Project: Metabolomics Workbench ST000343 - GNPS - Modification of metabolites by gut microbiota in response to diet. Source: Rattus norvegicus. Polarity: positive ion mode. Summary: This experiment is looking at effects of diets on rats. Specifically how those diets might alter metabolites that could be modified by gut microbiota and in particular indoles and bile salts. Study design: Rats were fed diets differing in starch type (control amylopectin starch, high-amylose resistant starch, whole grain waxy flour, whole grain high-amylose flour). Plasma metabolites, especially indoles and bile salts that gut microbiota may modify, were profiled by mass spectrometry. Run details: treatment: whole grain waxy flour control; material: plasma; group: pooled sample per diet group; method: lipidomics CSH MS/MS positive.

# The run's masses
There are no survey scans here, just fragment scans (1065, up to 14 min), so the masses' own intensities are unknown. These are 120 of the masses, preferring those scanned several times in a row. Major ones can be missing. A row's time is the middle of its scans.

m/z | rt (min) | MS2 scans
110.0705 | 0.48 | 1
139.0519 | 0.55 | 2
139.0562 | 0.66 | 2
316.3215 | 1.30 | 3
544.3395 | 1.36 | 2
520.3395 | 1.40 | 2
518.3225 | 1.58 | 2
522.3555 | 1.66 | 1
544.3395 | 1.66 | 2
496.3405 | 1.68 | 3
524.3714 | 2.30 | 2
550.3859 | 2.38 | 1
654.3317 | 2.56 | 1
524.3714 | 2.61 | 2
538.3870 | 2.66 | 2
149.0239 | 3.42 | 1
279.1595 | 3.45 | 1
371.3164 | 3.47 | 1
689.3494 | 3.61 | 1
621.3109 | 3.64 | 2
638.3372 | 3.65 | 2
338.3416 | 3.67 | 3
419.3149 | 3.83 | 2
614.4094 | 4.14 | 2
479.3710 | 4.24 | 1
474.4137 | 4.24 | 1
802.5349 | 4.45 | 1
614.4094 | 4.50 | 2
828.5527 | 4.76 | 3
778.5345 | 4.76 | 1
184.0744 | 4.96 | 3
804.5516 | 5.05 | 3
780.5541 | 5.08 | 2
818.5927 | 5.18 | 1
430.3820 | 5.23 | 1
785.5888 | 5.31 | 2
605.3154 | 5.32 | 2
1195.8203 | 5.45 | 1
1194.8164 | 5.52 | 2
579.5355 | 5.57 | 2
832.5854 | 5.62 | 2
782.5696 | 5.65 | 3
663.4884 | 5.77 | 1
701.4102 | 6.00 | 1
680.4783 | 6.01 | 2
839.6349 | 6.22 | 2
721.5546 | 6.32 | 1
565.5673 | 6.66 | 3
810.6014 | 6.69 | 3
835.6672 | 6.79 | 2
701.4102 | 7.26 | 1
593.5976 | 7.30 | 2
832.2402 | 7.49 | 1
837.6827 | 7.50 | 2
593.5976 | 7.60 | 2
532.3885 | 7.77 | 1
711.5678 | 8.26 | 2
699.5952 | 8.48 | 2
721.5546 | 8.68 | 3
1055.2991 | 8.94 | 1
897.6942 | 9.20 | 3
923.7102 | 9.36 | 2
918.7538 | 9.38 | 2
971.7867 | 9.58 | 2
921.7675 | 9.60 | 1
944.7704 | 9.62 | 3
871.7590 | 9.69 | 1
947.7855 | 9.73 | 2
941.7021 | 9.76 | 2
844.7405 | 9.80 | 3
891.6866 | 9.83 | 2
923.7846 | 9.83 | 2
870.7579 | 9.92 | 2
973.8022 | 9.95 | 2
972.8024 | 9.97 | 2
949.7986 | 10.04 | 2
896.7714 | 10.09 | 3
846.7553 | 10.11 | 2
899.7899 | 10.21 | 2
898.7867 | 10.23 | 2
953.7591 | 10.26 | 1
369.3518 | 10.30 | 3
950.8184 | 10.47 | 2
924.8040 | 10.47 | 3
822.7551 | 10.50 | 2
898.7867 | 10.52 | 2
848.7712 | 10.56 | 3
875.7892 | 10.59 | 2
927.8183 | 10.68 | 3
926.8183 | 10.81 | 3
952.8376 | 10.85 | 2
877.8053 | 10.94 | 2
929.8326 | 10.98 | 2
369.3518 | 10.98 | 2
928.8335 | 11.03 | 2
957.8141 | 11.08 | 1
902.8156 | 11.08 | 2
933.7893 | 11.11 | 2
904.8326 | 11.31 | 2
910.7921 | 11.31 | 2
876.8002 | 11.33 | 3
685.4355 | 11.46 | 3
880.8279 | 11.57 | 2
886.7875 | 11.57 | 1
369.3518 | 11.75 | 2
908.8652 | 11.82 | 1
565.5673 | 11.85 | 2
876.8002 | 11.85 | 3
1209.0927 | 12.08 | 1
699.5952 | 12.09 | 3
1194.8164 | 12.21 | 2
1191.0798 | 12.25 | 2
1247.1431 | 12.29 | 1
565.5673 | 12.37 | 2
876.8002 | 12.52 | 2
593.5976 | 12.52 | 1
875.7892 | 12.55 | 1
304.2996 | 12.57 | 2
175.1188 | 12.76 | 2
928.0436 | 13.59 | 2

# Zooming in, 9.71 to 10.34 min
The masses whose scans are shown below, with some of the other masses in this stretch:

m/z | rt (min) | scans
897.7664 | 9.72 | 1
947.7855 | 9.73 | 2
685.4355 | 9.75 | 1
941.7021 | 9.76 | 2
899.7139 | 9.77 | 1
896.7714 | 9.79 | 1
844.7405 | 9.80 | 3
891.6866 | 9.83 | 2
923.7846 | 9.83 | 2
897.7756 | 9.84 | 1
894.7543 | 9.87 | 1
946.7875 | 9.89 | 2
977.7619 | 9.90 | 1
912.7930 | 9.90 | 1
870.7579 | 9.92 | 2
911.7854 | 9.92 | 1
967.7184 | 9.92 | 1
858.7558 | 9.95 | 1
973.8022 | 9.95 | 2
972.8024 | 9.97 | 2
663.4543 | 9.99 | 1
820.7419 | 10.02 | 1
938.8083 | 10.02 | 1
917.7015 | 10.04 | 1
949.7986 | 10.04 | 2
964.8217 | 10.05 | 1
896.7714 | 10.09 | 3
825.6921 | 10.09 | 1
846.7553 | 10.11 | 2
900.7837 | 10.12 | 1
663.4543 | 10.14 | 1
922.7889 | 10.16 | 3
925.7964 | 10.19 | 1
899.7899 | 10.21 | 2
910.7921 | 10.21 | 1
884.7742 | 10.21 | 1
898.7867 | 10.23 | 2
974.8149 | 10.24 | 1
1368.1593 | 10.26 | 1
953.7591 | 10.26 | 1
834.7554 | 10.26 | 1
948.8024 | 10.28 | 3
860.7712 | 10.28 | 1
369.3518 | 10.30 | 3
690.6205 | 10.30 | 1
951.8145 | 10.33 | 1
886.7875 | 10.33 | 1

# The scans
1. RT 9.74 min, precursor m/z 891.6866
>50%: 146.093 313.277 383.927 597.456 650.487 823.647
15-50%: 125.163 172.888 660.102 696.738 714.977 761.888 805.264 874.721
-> Ion formula probably C55H96KO6+. This ion alone may not settle the call.

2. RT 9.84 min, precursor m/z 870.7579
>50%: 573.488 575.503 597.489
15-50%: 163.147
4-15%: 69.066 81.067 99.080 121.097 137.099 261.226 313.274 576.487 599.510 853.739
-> triacylglycerol; TG 52:5; C55H96O6; [M+NH4]+.
Peaks:
- 99.080: C6H11O+
- 163.147: C12H19+
- 573.488: C37H65O4+
- 575.503: C37H67O4+

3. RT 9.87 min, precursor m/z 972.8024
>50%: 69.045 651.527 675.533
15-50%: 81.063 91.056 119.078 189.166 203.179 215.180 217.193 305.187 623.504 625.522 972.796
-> Composition C63H106NO6+; not identified further.

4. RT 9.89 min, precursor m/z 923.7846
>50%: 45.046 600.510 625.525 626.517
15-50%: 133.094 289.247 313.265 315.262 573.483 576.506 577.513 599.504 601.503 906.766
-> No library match. No confident formula.

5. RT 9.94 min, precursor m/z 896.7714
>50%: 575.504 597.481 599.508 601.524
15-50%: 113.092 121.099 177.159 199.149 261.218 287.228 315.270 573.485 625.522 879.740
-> Composition C57H102NO6+; not identified further.

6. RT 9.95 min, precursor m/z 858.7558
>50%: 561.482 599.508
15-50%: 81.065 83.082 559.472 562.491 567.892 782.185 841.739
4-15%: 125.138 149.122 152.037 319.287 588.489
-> Composition C54H100NO6+; not identified further. Some main peaks are unassigned, so the spectrum may be mixed.

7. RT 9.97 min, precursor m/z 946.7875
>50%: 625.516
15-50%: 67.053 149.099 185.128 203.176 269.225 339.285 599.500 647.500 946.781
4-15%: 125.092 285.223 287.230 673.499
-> [M+NH4]+ of TG 58:9, C61H100O6 (rule-based lipid annotation).
Peaks:
- 269.225: C20H29+
- 599.500: C39H67O4+
- 625.516: C41H69O4+
- 647.500: C43H67O4+
- 946.781: C61H104NO6+ precursor

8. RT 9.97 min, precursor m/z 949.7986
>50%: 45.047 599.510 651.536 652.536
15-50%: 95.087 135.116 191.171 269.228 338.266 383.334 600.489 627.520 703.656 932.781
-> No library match. No confident formula.

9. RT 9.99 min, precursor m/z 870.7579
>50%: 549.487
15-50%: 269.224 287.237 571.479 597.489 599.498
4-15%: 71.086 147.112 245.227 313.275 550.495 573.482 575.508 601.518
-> Lipid: TG 52:5 (C55H96O6, [M+NH4]+).
Peaks:
- 549.487: C35H65O4+
- 550.495: C38H64NO+
- 601.518: C39H69O4+

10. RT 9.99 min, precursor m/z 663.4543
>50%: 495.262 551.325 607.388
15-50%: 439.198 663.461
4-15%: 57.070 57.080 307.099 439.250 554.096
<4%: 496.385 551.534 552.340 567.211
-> Best structure, with high confidence: Tris(2,4-di-tert-butylphenyl)phosphate, CC(C)(C)c1ccc(OP(=O)(Oc2ccc(C(C)(C)C)cc2C(C)(C)C)Oc2ccc(C(C)(C)C)cc2C(C)(C)C)c(C(C)(C)C)c1 (C42H63O4P, [M+H]+). Estimated probability 0.90.
Peaks:
- 57.070: C4H9+ (*C(C)(C)C)
- 551.325: C34H48O4P+ (loss of C8H16)
- 607.388: C38H56O4P+ (loss of C4H8)
Candidates for C42H63O4P [M+H]+, with the chance of each:
- Tris(2,4-di-tert-butylphenyl)phosphate, CC(C)(C)c1ccc(OP(=O)(Oc2ccc(C(C)(C)C)cc2C(C)(C)C)Oc2ccc(C(C)(C)C)cc2C(C)(C)C)c(C(C)(C)C)c1: 0.90
- not listed: 0.10

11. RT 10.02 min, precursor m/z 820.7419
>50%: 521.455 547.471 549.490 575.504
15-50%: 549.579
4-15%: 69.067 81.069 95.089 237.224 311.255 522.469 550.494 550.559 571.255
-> triacylglycerol; TG 48:2; C51H94O6; [M+NH4]+.
Peaks:
- 81.069: C6H9+
- 521.455: C33H61O4+
- 547.471: C35H63O4+
- 575.504: C37H67O4+

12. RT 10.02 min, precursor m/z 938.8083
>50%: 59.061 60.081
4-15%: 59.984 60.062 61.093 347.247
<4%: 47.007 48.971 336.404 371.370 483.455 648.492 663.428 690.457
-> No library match. No confident formula.

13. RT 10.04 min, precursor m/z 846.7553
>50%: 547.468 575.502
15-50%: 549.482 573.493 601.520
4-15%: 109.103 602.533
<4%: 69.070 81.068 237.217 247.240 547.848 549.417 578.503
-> Composition C53H100NO6+; not identified further. Estimated probability 0.99.
Peaks:
- 547.468: C35H63O4+
- 575.502: C37H67O4+
- 602.533: C35H72NO6+

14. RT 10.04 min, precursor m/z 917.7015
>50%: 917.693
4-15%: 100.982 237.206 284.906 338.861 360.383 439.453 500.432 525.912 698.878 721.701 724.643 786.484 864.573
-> Composition C57H98KO6+; not identified further. This ion alone may not settle the call.

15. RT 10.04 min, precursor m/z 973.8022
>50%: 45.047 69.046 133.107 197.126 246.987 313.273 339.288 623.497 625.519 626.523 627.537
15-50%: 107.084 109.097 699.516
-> Ion formula probably C63H106NO6+. What was isolated is the M+1 isotope of that ion.

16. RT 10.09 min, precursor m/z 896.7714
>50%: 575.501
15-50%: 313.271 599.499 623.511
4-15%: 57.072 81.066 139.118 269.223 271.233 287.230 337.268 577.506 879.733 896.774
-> Composition C57H102NO6+; not identified further. Estimated probability 1.00. Likely class: Glycerolipids.
Peaks:
- 575.501: C37H67O4+
- 623.511: C37H69NO6+•
- 896.774: C57H102NO6+ precursor

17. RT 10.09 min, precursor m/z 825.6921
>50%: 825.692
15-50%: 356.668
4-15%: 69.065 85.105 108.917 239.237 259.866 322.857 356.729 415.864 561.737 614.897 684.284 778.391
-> Ion formula probably C51H94NaO6+. This ion alone may not settle the call.

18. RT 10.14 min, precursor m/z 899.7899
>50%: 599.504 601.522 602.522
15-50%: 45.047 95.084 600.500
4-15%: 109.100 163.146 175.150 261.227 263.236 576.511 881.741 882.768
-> Ion formula probably C57H104NO6+. What was isolated is the M+1 isotope of that ion.

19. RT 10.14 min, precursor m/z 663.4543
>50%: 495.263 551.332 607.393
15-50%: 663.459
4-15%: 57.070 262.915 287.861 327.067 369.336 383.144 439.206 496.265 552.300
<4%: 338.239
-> Composition C42H64O4P+; not identified further. This scan alone may not settle the call.

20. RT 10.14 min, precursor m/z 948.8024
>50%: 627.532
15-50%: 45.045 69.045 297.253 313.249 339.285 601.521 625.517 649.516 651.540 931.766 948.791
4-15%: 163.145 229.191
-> Composition C61H106NO6+; not identified further. Estimated probability 0.99.
Peaks:
- 601.521: C42H67NO+•
- 625.517: C41H69O4+
- 627.532: C41H71O4+
- 649.516: C43H69O4+
- 651.540: C39H73NO6+•
- 948.791: C61H106NO6+ precursor

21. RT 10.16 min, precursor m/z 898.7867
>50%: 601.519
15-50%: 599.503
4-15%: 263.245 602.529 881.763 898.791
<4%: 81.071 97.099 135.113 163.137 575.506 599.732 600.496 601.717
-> [M+NH4]+ of TG 54:5, C57H100O6 (rule-based lipid annotation).
Peaks:
- 599.503: C39H67O4+
- 601.519: C39H69O4+
- 898.791: C57H104NO6+ precursor

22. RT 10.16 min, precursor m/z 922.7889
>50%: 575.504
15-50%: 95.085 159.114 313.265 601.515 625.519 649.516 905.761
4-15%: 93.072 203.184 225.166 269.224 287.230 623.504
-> Composition C59H104NO6+; not identified further. Estimated probability 0.99.
Peaks:
- 95.085: C7H11+
- 601.515: C39H69O4+
- 623.504: C41H67O4+
- 625.519: C41H69O4+
- 649.516: C43H69O4+

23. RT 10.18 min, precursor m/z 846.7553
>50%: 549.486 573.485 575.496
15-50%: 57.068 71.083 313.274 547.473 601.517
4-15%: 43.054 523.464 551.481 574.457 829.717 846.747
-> Composition C53H100NO6+; not identified further. Estimated probability 1.00.
Peaks:
- 43.054: C3H7+
- 313.274: C22H35N+•
- 549.486: C35H65O4+
- 573.485: C37H65O4+
- 574.457: C36H62O5+•
- 601.517: C39H69O4+
- 846.747: C53H100NO6+ precursor

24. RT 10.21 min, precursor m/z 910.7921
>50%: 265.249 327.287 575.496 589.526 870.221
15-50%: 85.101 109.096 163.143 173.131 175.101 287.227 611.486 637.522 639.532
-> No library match. No confident formula.

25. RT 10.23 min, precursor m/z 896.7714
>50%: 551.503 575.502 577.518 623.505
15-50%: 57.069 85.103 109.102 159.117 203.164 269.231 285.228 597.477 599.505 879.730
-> Composition C57H102NO6+; not identified further. Estimated probability 0.97. Likely class: Glycerolipids.
Peaks:
- 57.069: C4H9+
- 109.102: C8H13+
- 159.117: C12H15+
- 203.164: C11H23O3+
- 551.503: C35H67O4+
- 575.502: C37H67O4+
- 577.518: C37H69O4+

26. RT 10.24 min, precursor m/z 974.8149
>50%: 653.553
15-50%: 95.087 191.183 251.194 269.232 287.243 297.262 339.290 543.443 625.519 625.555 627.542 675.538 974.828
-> Ion formula probably C63H108NO6+.

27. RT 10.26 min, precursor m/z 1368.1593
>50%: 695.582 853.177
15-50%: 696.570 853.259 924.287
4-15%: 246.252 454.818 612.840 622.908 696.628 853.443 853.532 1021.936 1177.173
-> Ion formula probably C94H152NaO4+. This ion alone may not settle the call. Some main peaks are unassigned, so the spectrum may be mixed.

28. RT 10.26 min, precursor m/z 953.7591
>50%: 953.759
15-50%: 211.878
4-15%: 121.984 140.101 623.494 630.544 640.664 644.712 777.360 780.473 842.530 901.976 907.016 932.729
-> Composition C61H102NaO6+; not identified further. This ion alone may not settle the call.

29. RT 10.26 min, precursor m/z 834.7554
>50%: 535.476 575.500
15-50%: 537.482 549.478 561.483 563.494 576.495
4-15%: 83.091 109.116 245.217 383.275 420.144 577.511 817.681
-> Likely formula C52H96O6 ([M+NH4]+, ion C52H100NO6+).

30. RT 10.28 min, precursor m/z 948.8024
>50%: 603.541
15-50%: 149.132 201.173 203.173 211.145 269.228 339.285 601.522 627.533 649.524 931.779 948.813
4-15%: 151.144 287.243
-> Composition C61H106NO6+; not identified further. Estimated probability 0.99.
Peaks:
- 149.132: C11H17+
- 601.522: C42H67NO+•
- 627.533: C41H71O4+
- 649.524: C39H71NO6+•

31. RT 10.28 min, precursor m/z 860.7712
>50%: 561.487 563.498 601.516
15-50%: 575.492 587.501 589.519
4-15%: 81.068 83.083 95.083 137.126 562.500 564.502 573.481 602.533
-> [M+NH4]+ of TG 51:3, C54H98O6 (rule-based lipid annotation).
Peaks:
- 561.487: C36H65O4+
- 562.500: C32H68NO6+
- 587.501: C38H67O4+
- 589.519: C38H69O4+
- 601.516: C39H69O4+
- 602.533: C35H72NO6+

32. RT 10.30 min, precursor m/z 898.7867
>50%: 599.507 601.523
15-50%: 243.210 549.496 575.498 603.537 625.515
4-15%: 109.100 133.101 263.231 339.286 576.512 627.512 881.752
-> Composition C57H104NO6+; not identified further.

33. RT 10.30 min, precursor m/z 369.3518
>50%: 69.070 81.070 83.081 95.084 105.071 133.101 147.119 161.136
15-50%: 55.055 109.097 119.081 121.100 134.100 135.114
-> Composition C27H45+; not identified further. This scan alone may not settle the call. Some main peaks are unassigned, so the spectrum may be mixed.

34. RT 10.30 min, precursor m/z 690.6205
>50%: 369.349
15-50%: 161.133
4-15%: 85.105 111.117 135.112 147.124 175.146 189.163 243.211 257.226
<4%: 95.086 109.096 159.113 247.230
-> cholesteryl ester; CE 20:4; C47H76O2; [M+NH4]+. The chain is known only by its carbons and double bonds.
Peaks:
- 111.117: C8H15+
- 189.163: C14H21+
- 257.226: C19H29+

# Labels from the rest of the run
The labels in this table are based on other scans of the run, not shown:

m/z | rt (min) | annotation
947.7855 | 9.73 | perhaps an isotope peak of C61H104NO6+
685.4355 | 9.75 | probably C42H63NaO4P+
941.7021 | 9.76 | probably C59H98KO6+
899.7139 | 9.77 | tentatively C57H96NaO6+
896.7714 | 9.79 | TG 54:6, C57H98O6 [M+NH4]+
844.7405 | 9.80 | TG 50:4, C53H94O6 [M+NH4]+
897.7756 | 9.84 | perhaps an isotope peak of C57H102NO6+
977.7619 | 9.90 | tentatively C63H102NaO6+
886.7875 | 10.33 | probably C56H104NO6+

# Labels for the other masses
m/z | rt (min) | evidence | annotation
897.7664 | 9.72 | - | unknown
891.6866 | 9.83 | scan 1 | tentatively C55H96KO6+
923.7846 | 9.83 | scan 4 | unknown
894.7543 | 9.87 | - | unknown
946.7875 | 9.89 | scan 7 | TG 58:9, C61H100O6 [M+NH4]+
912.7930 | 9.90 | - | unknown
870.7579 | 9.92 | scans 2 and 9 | TG 52:5, C55H96O6 [M+NH4]+
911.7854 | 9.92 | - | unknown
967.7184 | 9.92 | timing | probably [M+K]+ of the molecule that gives 946.7875 (TG 58:9)
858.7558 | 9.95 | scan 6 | probably C54H100NO6+ (the spectrum may be mixed)
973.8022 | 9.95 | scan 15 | perhaps an isotope peak of C63H106NO6+
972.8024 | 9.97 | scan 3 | probably C63H106NO6+
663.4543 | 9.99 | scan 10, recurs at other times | Tris(2,4-di-tert-butylphenyl)phosphate, C42H63O4P [M+H]+, usually a lab contaminant (perhaps background, or a peak's tail)
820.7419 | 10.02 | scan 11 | TG 48:2, C51H94O6 [M+NH4]+
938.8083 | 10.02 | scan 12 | unknown
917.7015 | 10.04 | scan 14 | probably C57H98KO6+
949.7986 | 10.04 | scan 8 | unknown
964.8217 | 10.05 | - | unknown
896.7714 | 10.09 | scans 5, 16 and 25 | probably C57H102NO6+
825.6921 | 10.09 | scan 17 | tentatively C51H94NaO6+
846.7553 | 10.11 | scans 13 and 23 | C53H100NO6+
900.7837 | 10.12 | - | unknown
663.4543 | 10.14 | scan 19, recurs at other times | probably C42H64O4P+ (perhaps background, or a peak's tail)
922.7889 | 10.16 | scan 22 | C59H104NO6+
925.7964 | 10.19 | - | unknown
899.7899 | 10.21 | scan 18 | perhaps an isotope peak of C57H104NO6+
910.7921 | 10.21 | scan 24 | unknown
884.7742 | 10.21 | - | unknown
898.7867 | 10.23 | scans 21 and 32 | TG 54:5, C57H100O6 [M+NH4]+
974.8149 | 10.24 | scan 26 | tentatively C63H108NO6+
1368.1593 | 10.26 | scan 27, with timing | probably [2M+Na]+ of the molecule that gives 690.6205 (CE 20:4)
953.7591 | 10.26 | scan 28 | probably C61H102NaO6+
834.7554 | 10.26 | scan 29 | probably C52H96O6 [M+NH4]+
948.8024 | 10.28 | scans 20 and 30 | C61H106NO6+
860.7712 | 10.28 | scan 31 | TG 51:3, C54H98O6 [M+NH4]+
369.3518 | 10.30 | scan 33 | probably C27H45+ (the spectrum may be mixed)
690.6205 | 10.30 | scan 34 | CE 20:4, C47H76O2 [M+NH4]+
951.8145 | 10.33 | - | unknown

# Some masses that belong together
- At 9.89 min, 2 masses probably come from one molecule, TG 58:9 (C61H100O6): 946.7875 [M+NH4]+ and 967.7184 [M+K]+.
- At 10.30 min, 2 masses probably come from one molecule, CE 20:4 (C47H76O2): 690.6205 [M+NH4]+ and 1368.1593 [2M+Na]+.